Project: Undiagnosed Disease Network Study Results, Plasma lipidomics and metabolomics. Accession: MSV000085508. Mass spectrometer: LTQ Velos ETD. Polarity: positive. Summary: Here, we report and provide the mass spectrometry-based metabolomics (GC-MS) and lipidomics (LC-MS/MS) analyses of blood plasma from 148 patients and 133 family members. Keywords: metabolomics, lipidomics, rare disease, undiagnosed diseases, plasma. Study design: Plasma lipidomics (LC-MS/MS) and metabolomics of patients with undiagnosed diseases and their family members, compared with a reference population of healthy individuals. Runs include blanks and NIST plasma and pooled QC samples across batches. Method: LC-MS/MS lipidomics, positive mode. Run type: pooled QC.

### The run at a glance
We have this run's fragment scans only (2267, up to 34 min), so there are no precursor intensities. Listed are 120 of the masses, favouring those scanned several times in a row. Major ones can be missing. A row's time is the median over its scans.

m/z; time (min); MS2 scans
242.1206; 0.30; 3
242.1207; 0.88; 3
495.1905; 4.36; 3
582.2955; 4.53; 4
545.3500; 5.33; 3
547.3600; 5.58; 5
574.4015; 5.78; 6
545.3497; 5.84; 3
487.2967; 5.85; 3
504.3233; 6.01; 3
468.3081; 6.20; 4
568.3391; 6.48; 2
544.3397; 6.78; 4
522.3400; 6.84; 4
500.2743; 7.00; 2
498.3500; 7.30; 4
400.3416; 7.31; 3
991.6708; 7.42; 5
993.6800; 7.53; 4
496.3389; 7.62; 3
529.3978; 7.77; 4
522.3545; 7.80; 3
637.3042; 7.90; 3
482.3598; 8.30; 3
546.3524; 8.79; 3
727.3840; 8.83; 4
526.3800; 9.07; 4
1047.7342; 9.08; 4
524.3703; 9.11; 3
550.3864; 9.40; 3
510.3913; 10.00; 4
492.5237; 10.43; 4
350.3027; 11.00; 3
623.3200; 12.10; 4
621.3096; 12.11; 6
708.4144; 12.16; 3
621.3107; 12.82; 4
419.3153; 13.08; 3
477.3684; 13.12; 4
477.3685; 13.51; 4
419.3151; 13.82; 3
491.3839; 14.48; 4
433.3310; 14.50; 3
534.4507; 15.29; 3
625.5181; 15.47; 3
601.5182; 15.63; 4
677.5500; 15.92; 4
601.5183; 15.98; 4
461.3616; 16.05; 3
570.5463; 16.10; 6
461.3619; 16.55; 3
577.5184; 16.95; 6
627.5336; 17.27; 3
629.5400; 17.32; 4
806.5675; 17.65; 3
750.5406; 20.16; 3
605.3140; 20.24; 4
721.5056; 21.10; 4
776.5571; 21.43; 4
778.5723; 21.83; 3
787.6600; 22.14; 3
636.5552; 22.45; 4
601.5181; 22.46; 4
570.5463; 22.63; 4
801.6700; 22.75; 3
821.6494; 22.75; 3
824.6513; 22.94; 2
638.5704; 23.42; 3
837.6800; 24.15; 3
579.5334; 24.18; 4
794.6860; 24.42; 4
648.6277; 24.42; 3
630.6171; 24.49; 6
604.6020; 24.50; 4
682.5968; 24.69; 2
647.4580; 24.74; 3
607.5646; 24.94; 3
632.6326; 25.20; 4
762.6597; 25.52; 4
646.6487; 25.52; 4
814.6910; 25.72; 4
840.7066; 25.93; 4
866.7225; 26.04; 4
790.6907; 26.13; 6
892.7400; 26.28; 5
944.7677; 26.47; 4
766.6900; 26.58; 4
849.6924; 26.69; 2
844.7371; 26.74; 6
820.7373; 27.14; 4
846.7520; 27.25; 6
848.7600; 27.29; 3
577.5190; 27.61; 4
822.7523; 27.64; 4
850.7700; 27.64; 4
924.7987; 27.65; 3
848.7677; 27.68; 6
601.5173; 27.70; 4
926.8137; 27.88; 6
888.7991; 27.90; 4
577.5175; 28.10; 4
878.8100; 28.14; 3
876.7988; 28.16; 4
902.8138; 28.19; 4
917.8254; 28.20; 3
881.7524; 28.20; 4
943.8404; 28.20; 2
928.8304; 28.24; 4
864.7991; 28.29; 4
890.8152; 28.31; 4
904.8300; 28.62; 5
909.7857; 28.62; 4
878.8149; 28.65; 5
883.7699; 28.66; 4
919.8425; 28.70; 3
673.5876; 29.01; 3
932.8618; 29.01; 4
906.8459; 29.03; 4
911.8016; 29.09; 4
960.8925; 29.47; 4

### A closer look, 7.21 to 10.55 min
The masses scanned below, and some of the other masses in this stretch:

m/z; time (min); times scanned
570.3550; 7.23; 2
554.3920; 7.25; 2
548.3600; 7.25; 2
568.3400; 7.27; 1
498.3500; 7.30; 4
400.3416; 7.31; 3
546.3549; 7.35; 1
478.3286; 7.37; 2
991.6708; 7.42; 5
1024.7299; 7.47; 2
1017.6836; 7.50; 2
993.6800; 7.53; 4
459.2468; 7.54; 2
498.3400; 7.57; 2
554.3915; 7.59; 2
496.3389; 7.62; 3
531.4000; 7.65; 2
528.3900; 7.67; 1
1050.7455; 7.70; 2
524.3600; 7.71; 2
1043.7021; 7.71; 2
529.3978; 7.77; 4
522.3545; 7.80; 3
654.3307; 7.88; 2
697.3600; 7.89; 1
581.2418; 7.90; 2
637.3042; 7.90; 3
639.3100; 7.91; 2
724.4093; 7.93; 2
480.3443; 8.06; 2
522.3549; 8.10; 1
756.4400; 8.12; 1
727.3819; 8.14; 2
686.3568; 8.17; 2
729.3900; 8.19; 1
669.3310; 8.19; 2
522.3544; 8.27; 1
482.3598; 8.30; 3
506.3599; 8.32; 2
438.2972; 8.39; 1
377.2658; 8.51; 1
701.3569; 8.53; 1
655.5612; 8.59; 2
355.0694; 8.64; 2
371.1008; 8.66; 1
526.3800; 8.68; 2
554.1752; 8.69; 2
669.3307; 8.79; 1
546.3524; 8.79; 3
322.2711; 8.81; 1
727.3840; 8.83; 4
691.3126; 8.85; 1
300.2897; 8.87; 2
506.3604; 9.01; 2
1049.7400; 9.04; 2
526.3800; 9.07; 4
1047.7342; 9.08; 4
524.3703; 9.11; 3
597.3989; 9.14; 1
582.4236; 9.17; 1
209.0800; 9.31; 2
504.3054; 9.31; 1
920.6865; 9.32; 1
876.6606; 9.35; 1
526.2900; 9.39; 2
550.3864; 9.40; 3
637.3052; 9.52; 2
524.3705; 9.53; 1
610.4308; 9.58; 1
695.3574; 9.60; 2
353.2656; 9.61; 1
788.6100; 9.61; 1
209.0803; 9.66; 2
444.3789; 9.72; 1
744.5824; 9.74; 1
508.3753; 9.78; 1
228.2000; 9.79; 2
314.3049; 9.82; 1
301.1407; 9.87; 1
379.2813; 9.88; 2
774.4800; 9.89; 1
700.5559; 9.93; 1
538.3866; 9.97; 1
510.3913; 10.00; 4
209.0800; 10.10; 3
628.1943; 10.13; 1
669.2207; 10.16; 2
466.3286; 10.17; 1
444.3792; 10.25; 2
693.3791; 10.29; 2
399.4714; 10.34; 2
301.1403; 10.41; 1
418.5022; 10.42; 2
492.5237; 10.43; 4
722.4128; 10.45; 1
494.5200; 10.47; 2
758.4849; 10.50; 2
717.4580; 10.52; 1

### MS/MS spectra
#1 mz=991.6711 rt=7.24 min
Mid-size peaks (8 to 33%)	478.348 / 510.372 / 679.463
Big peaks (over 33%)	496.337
Tentatively the lipid LPC 16:0 (C24H50NO7P, [2M+H]+). Another ion of the same compound would help confirm this.
Assigned peaks: 478.348 C35H44N+ | 510.372 C36H48NO+

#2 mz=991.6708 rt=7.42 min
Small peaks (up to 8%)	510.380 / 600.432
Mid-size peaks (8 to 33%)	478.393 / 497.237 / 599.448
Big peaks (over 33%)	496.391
Ion formula C48H101N2O14P2+; adduct and structure open. This scan alone may not settle the call.
Assigned peaks: 496.391 C29H55NO3P+ | 510.380 C29H52NO6+ | 599.448 C29H63N2O10+

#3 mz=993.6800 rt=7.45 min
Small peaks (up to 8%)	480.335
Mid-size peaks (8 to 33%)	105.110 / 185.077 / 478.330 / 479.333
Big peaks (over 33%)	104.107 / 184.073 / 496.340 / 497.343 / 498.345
Tentative composition C48H101N2O14P2+. The selected precursor is its M+2 isotope peak.

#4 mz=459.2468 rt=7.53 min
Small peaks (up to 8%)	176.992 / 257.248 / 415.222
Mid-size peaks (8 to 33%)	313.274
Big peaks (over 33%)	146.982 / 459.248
Tentatively C=COP(=O)(O)OCC(O)COC(=O)CCCCCCCCCCCCCCC or a related isomer (C21H41O7P, [M+Na]+).
Assigned peaks: 146.982 C2H5NaO4P+ | 313.274 C19H37O3+ | 415.222 C19H37NaO6P+ (loss of C2H4O) | 459.248 C21H41NaO7P+ precursor
Structure candidates for C21H41O7P [M+Na]+, most likely first: C=COP(=O)(O)OCC(O)COC(=O)CCCCCCCCCCCCCCC 25% | CCCCCCCCCCCCCCCC(=O)OCC(O)COP1(=O)OCCO1 (in silico) 10% | none of these 65%

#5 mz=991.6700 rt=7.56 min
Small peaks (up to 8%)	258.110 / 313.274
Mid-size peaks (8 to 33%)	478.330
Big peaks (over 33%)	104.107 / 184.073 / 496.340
Ion formula C48H101N2O14P2+; adduct and structure open.
Assigned peaks: 104.107 C5H14NO+ | 184.073 C5H15NO4P+

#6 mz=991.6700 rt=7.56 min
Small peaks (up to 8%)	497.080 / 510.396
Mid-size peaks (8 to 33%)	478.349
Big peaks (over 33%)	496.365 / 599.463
Ion formula C48H101N2O14P2+; adduct and structure open. This scan alone may not settle the call.

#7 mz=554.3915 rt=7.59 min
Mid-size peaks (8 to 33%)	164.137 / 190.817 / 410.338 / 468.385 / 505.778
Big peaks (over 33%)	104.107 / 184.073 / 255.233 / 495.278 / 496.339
Tentative composition C26H57N3O7P+. This scan alone may not settle the call.
Assigned peaks: 104.107 C5H14NO+ | 184.073 C5H15NO4P+ | 496.339 C24H51NO7P+ (loss of C2H6N2)

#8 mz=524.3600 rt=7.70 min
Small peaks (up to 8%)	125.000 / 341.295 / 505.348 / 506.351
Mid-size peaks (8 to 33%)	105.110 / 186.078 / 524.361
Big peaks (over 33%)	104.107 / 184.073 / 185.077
Tentative composition C26H53NO7P+. The selected precursor is its M+2 isotope peak.

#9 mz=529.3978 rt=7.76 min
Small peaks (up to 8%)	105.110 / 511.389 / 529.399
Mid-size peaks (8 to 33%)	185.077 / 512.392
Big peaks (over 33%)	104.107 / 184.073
Low-mass fragments fit 104.107 C5H14NO+. Commonly read as 104.107 (choline), though other structures fit. Tentative formulas, best first: C32H53N2O4+, score 0.35; C25H58N2O7P+, score 0.14.

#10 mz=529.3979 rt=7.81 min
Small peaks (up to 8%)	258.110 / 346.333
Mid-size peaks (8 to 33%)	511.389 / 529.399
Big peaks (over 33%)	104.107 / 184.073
Mass differences fit H2O to 511.389. Tentative formulas, best first: C32H53N2O4+, score 0.66. If right, neutral C32H52N2O4, [M+H]+. Under C32H53N2O4+: peaks explained: 511.389 C32H51N2O3+, 104.107 C5H14NO+.

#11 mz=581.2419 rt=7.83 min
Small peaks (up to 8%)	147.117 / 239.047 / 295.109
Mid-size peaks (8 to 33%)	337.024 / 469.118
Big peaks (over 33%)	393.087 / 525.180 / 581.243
Mass differences fit C4H8 to 525.180. Low-mass fragments fit 147.117 C11H15+. Tentative formulas, best first: C29H43O8P2+, score 0.27.

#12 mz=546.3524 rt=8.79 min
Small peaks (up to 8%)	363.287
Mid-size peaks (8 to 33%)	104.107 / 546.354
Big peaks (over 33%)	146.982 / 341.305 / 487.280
Tentatively the lipid LPC 18:0 (C26H54NO7P, [M+Na]+).
Assigned peaks: 104.107 C5H14NO+ | 146.982 C2H5NaO4P+ | 341.305 C21H41O3+ | 487.280 C23H45NaO7P+ (loss of C3H9N) | 546.354 C26H54NNaO7P+ precursor

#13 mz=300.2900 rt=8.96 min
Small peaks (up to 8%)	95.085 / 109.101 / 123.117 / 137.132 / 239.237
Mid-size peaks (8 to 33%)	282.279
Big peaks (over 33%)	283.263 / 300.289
[M+H]+ of C18H37NO2; probably Palmitoylethanolamide, CCCCCCCCCCCCCCCC(=O)NCCO or a near isomer. Class: Organonitrogen compounds.
Assigned peaks: 95.085 C7H11+ | 109.101 C8H13+ | 123.117 C9H15+ | 239.237 C16H31O+ (loss of C2H7NO) | 282.279 C18H36NO+ (loss of H2O) | 283.263 C18H35O2+ (loss of NH3) | 300.289 C18H38NO2+ precursor

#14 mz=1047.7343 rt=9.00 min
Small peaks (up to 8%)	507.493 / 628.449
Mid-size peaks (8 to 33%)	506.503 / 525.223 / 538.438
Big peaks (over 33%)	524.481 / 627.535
Ion formula C52H109N2O14P2+; adduct and structure open. This scan alone may not settle the call. Some main peaks are unassigned, so the spectrum may be mixed.

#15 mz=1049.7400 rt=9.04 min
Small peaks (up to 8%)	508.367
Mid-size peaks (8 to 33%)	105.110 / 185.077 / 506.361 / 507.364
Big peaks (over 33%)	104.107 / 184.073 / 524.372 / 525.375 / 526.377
Ion formula C52H109N2O14P2+; adduct and structure open. The selected precursor is its M+2 isotope peak.

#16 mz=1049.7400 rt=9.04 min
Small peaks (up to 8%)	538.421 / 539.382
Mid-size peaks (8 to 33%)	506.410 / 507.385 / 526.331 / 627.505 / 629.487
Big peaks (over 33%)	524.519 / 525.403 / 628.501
Ion formula C52H109N2O14P2+; adduct and structure open. The selected precursor is its M+2 isotope peak.

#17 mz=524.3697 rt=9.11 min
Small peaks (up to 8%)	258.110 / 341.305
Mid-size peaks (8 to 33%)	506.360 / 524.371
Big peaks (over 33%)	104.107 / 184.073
Level 3: LPC 18:0 | C26H54NO7P | [M+H]+. The spectrum gives chain length, not branching or attachment site.
Assigned peaks: 104.107 C5H14NO+ | 184.073 C5H15NO4P+ | 506.360 C26H53NO6P+ (loss of H2O) | 524.371 C26H55NO7P+ precursor

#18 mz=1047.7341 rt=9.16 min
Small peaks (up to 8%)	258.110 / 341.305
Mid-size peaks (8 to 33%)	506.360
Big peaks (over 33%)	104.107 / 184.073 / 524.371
Comes out with scan 17, and together they fit one molecule, C26H54NO7P, as [M+H]+ there and [2M+H]+ here. That would make the ion C52H109N2O14P2+.
Assigned peaks: 104.107 C5H14NO+ | 184.073 C5H15NO4P+ | 506.360 C26H53NO6P+

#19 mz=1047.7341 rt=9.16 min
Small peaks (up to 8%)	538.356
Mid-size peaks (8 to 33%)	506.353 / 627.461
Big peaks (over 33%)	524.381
Elutes with scan 17, and the two masses fit one molecule, C26H54NO7P, as [M+H]+ there and [2M+H]+ here. The ion is then C52H109N2O14P2+.

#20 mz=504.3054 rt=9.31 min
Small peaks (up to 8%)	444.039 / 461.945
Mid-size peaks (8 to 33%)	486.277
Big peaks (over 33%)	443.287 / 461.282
Ion formula C23H48NNaO7P+; adduct and structure open. This scan alone may not settle the call. Some main peaks are unassigned, so the spectrum may be mixed.

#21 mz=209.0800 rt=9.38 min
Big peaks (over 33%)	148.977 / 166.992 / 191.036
Tentative composition C11H13O4+. This scan alone may not settle the call. Some main peaks are unassigned, so the spectrum may be mixed.

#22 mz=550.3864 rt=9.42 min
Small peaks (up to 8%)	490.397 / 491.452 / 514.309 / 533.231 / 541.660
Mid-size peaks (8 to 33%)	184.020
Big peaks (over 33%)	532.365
Ion formula C28H57NO7P+; adduct and structure open. This scan alone may not settle the call. Some main peaks are unassigned, so the spectrum may be mixed.

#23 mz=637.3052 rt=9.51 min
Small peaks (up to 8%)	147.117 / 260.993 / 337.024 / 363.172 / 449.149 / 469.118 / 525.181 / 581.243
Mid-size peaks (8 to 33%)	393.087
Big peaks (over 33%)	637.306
Mass differences fit C4H8 to 581.243. Low-mass fragments fit 147.117 C11H15+.

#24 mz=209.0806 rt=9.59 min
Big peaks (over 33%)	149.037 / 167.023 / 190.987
Tentative composition C11H13O4+. This scan alone may not settle the call. Some main peaks are unassigned, so the spectrum may be mixed.

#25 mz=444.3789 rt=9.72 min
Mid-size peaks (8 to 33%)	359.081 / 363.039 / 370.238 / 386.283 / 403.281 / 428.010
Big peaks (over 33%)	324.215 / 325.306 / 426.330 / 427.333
Tentative composition C24H50N3O4+. This scan alone may not settle the call. Some main peaks are unassigned, so the spectrum may be mixed.

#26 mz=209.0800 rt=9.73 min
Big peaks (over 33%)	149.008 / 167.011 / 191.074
Tentative composition C11H13O4+. This scan alone may not settle the call. Some main peaks are unassigned, so the spectrum may be mixed.

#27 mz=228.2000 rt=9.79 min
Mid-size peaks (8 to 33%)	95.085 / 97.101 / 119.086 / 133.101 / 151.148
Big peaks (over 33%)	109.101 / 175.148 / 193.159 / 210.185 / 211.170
Unknown.

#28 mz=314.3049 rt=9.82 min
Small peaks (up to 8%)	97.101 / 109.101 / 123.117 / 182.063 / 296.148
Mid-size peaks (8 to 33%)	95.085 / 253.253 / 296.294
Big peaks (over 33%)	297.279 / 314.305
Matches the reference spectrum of Heptadecanoyl Ethanolamide. Formula C19H39NO2, ion [M+H]+, structure C(CCCCCCC)CCCCCCCCC(=O)NCCO. Shorthand NAE 17:0. Chain isomers are possible.
Assigned peaks: 95.085 C7H11+ | 97.101 C7H13+ | 109.101 C8H13+ | 123.117 C9H15+ | 253.253 C17H33O+ (loss of C2H7NO) | 296.294 C19H38NO+ (loss of H2O) | 297.279 C19H37O2+ (loss of NH3) | 314.305 C19H40NO2+ precursor

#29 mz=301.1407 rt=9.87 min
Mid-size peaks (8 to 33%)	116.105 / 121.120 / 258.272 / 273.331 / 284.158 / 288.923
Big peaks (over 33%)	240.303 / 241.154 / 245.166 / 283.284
Tentative composition C16H22NaO4+. This scan alone may not settle the call.

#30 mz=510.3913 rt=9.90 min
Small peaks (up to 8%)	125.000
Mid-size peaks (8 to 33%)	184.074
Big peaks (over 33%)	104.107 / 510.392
Probably LPC O-18:0, C26H56NO6P, as [M+H]+.
Assigned peaks: 104.107 C5H14NO+ | 125.000 C2H6O4P+ | 184.074 C5H15NO4P+ | 510.392 C26H57NO6P+ precursor

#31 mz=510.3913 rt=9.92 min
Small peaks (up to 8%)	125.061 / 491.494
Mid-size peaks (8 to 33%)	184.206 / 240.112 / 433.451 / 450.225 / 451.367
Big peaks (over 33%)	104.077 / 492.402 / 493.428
Tentative composition C26H57NO6P+. This scan alone may not settle the call. Some main peaks are unassigned, so the spectrum may be mixed.

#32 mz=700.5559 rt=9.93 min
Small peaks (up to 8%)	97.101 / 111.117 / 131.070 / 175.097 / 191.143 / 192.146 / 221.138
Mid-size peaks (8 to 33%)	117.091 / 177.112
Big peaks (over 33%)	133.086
Likely formula C36H74O11 ([M+NH4]+, ion C36H78NO11+).
Assigned peaks: 97.101 C7H13+ | 111.117 C8H15+ | 117.091 C6H13O2+ | 131.070 C6H11O3+ | 133.086 C6H13O3+ | 177.112 C8H17O4+ | 191.143 C13H19O+ | 221.138 C10H21O5+
Structure candidates for C36H74O11 [M+NH4]+, most likely first: CCCCCCCCCCCCCCCCOCCOCCOCCOCCOCCOCCOCCOCCOCCOCCO 50% | none of these 50%

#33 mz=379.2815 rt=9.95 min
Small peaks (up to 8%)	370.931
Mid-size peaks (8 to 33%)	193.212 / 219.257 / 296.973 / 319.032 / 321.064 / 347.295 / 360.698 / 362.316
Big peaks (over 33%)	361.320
Ion formula C21H40NaO4+; adduct and structure open. Another ion of the same compound would help confirm this. Some main peaks are unassigned, so the spectrum may be mixed.

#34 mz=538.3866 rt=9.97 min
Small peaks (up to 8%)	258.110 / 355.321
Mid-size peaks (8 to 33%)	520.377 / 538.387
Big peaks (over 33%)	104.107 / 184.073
LPC 19:0, C27H56NO7P, [M+H]+; lysophosphatidylcholine by its class-specific fragments.
Assigned peaks: 104.107 C5H14NO+ | 184.073 C5H15NO4P+ | 520.377 C27H55NO6P+ (loss of H2O) | 538.387 C27H57NO7P+ precursor

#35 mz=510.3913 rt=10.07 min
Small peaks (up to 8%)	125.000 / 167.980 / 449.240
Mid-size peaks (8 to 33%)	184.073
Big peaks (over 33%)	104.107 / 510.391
Probably LPC O-18:0, C26H56NO6P, as [M+H]+.
Assigned peaks: 104.107 C5H14NO+ | 184.073 C5H15NO4P+ | 510.391 C26H57NO6P+ precursor

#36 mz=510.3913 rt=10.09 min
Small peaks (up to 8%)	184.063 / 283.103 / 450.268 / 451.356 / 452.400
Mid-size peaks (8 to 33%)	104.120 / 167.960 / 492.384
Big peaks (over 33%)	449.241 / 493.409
Tentative composition C26H57NO6P+. Some main peaks are unassigned, so the spectrum may be mixed.

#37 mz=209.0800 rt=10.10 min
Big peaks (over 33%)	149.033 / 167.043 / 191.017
Tentative composition C11H13O4+. This scan alone may not settle the call. Some main peaks are unassigned, so the spectrum may be mixed.

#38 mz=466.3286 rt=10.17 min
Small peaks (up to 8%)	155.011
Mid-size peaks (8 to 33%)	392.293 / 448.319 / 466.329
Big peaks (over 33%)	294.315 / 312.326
Likely formula C23H48NO6P ([M+H]+, ion C23H49NO6P+).
Assigned peaks: 155.011 C3H8O5P+ | 294.315 C20H40N+ | 312.326 C20H42NO+ | 392.293 C20H43NO4P+ (loss of C3H6O2) | 448.319 C23H47NO5P+ (loss of H2O) | 466.329 C23H49NO6P+ precursor

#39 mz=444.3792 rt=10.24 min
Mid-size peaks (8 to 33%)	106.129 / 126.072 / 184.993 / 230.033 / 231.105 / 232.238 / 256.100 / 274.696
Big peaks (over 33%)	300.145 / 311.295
Likely siloxane background ion. This scan alone may not settle the call.

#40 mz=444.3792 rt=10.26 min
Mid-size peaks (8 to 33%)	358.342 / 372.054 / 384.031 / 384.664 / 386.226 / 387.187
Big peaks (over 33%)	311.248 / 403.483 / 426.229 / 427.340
Likely siloxane background ion. This scan alone may not settle the call.

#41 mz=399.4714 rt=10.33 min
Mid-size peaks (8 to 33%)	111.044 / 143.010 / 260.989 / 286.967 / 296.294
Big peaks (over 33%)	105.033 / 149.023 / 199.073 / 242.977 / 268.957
Low-mass fragments fit 111.044 C6H7O2+.

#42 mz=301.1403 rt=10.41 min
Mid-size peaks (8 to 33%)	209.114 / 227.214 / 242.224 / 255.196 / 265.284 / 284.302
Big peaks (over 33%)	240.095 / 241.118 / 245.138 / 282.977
Ion formula C16H22NaO4+; adduct and structure open. Another ion of the same compound would help confirm this.

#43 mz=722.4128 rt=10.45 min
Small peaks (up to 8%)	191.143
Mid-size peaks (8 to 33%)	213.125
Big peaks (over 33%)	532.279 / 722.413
Tentatively Antioxidant TH-1790, Cc1cc(C(C)(C)C)c(O)c(C)c1Cn1c(=O)n(Cc2c(C)cc(C(C)(C)C)c(O)c2C)c(=O)n(Cc2c(C)cc(C(C)(C)C)c(O)c2C)c1=O (C42H57N3O6, [M+Na]+).
Assigned peaks: 191.143 C13H19O+ | 213.125 C13H18NaO+ | 722.413 C42H57N3NaO6+ precursor
Structure candidates for C42H57N3O6 [M+Na]+, most likely first: Antioxidant TH-1790, Cc1cc(C(C)(C)C)c(O)c(C)c1Cn1c(=O)n(Cc2c(C)cc(C(C)(C)C)c(O)c2C)c(=O)n(Cc2c(C)cc(C(C)(C)C)c(O)c2C)c1=O 57% | CCc1cc(Cn2c(=O)n(Cc3cc(CC)c(O)c(C(C)(C)C)c3)c(=O)n(Cc3cc(CC)c(O)c(C(C)(C)C)c3)c2=O)cc(C(C)(C)C)c1O 4% | CC(C)c1cc(Cn2c(=O)n(Cc3cc(C(C)C)c(O)c(C(C)C)c3)c(=O)n(Cc3cc(C(C)C)c(O)c(C(C)C)c3)c2=O)cc(C(C)C)c1O 4% | none of these 35%

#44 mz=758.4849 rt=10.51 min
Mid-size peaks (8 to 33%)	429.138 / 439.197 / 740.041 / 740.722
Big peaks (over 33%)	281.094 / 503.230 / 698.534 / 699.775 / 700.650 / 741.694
Tentative composition C44H64N5O6+. Another ion of the same compound would help confirm this.

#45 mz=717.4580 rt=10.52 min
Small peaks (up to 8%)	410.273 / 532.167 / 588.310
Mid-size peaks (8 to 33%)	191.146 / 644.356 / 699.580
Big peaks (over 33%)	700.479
Elutes with scan 43, and together they fit one molecule, C42H57N3O6, as [M+Na]+ there and [M+NH4]+ here. The ion is then C42H61N4O6+.

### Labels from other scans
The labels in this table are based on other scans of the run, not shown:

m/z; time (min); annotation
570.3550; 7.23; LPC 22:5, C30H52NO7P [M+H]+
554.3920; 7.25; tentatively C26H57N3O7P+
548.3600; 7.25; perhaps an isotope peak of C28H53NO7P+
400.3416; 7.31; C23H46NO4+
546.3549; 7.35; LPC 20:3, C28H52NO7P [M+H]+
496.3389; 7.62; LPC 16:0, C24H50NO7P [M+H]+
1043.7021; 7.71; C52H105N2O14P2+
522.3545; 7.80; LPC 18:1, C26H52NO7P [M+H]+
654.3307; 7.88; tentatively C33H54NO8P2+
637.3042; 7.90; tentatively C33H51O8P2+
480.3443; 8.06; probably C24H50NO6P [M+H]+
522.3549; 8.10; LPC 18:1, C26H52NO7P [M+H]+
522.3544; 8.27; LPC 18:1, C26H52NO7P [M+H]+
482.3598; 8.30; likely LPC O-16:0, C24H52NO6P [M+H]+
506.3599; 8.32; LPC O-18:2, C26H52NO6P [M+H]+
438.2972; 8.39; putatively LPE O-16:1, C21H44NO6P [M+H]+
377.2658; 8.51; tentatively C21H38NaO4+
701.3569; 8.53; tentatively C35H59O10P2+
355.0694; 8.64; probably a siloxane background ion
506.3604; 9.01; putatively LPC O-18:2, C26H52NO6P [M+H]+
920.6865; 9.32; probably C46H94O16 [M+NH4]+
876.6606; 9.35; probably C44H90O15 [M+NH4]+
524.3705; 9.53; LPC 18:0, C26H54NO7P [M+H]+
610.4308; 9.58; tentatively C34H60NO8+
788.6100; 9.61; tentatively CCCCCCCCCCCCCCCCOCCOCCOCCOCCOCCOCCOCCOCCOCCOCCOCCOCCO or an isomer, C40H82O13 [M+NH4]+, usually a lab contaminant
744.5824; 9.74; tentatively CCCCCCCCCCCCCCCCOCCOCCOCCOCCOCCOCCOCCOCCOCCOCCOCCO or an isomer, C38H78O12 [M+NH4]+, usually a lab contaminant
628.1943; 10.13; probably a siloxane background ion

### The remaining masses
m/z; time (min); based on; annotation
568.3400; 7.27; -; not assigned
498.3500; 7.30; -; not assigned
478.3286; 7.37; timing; probably [M+H-H2O]+ of the molecule that gives 991.6708 (tentatively LPC 16:0)
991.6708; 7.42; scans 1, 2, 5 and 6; tentatively LPC 16:0, C24H50NO7P [2M+H]+
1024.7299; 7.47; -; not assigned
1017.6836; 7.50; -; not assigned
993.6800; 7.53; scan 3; perhaps an isotope peak of C48H101N2O14P2+
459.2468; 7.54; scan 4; tentatively C=COP(=O)(O)OCC(O)COC(=O)CCCCCCCCCCCCCCC or an isomer, C21H41O7P [M+Na]+
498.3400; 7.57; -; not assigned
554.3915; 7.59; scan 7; tentatively C26H57N3O7P+
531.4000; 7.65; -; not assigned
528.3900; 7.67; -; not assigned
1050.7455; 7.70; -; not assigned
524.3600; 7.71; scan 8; perhaps an isotope peak of C26H53NO7P+
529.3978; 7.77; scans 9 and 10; not assigned
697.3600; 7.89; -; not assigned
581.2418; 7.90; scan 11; not assigned
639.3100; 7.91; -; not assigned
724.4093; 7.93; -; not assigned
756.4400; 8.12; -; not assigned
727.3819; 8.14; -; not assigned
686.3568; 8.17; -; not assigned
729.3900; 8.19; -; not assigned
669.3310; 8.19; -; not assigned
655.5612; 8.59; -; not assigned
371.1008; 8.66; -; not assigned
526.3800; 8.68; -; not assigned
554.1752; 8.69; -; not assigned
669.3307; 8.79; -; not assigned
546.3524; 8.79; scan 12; tentatively LPC 18:0, C26H54NO7P [M+Na]+
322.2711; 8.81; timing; probably [M+Na]+ of the molecule that gives 300.2897 (likely Palmitoylethanolamide or an isomer)
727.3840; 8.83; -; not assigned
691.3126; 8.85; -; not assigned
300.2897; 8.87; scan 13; likely Palmitoylethanolamide or an isomer, C18H37NO2 [M+H]+
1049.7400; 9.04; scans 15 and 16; perhaps an isotope peak of C52H109N2O14P2+
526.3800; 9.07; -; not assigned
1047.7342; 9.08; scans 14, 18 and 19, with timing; probably [2M+H]+ of the molecule that gives 524.3703 (LPC 18:0)
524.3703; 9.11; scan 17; LPC 18:0, C26H54NO7P [M+H]+
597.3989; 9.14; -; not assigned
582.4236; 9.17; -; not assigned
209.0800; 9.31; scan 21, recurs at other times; tentatively C11H13O4+ (the spectrum may be mixed) (perhaps background, or a peak's tail)
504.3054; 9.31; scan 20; probably C23H48NNaO7P+ (the spectrum may be mixed)
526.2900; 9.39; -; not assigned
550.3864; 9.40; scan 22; probably C28H57NO7P+ (the spectrum may be mixed)
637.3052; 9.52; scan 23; not assigned
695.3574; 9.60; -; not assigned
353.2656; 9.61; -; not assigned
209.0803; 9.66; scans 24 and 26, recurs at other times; tentatively C11H13O4+ (the spectrum may be mixed) (perhaps background, or a peak's tail)
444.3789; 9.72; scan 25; tentatively C24H50N3O4+ (the spectrum may be mixed)
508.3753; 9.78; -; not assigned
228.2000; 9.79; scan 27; not assigned
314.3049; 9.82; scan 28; putatively Heptadecanoyl Ethanolamide or an isomer, C19H39NO2 [M+H]+
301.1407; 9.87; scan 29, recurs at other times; tentatively C16H22NaO4+ (perhaps background, or a peak's tail)
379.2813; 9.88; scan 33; probably C21H40NaO4+ (the spectrum may be mixed)
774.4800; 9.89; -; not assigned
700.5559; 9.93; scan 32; probably C36H74O11 [M+NH4]+
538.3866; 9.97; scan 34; LPC 19:0, C27H56NO7P [M+H]+
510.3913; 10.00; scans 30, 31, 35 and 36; likely LPC O-18:0, C26H56NO6P [M+H]+
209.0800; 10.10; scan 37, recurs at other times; tentatively C11H13O4+ (the spectrum may be mixed) (perhaps background, or a peak's tail)
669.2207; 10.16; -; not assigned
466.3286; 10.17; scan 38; probably C23H48NO6P [M+H]+
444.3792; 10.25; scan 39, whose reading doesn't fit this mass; not assigned
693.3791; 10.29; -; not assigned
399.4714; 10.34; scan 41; not assigned
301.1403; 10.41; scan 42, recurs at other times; probably C16H22NaO4+ (perhaps background, or a peak's tail)
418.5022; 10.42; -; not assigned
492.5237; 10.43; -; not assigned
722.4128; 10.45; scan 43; tentatively Antioxidant TH-1790, C42H57N3O6 [M+Na]+, usually a lab contaminant
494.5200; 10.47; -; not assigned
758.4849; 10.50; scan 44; tentatively C44H64N5O6+
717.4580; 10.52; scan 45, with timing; probably [M+NH4]+ of the molecule that gives 722.4128 (tentatively Antioxidant TH-1790), usually a lab contaminant

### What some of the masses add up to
- At 7.42 min, 2 masses probably come from one molecule, tentatively LPC 16:0 (C24H50NO7P): 991.6708 [2M+H]+ and 478.3286 [M+H-H2O]+.
- At 8.87 min, 2 masses probably come from one molecule, likely Palmitoylethanolamide or an isomer (C18H37NO2): 300.2897 [M+H]+ and 322.2711 [M+Na]+.
- At 9.11 min, 2 masses probably come from one molecule, LPC 18:0 (C26H54NO7P): 524.3703 [M+H]+ and 1047.7342 [2M+H]+.
- At 10.45 min, 2 masses probably come from one molecule, tentatively Antioxidant TH-1790 (C42H57N3O6), usually a lab contaminant: 722.4128 [M+Na]+ and 717.4580 [M+NH4]+.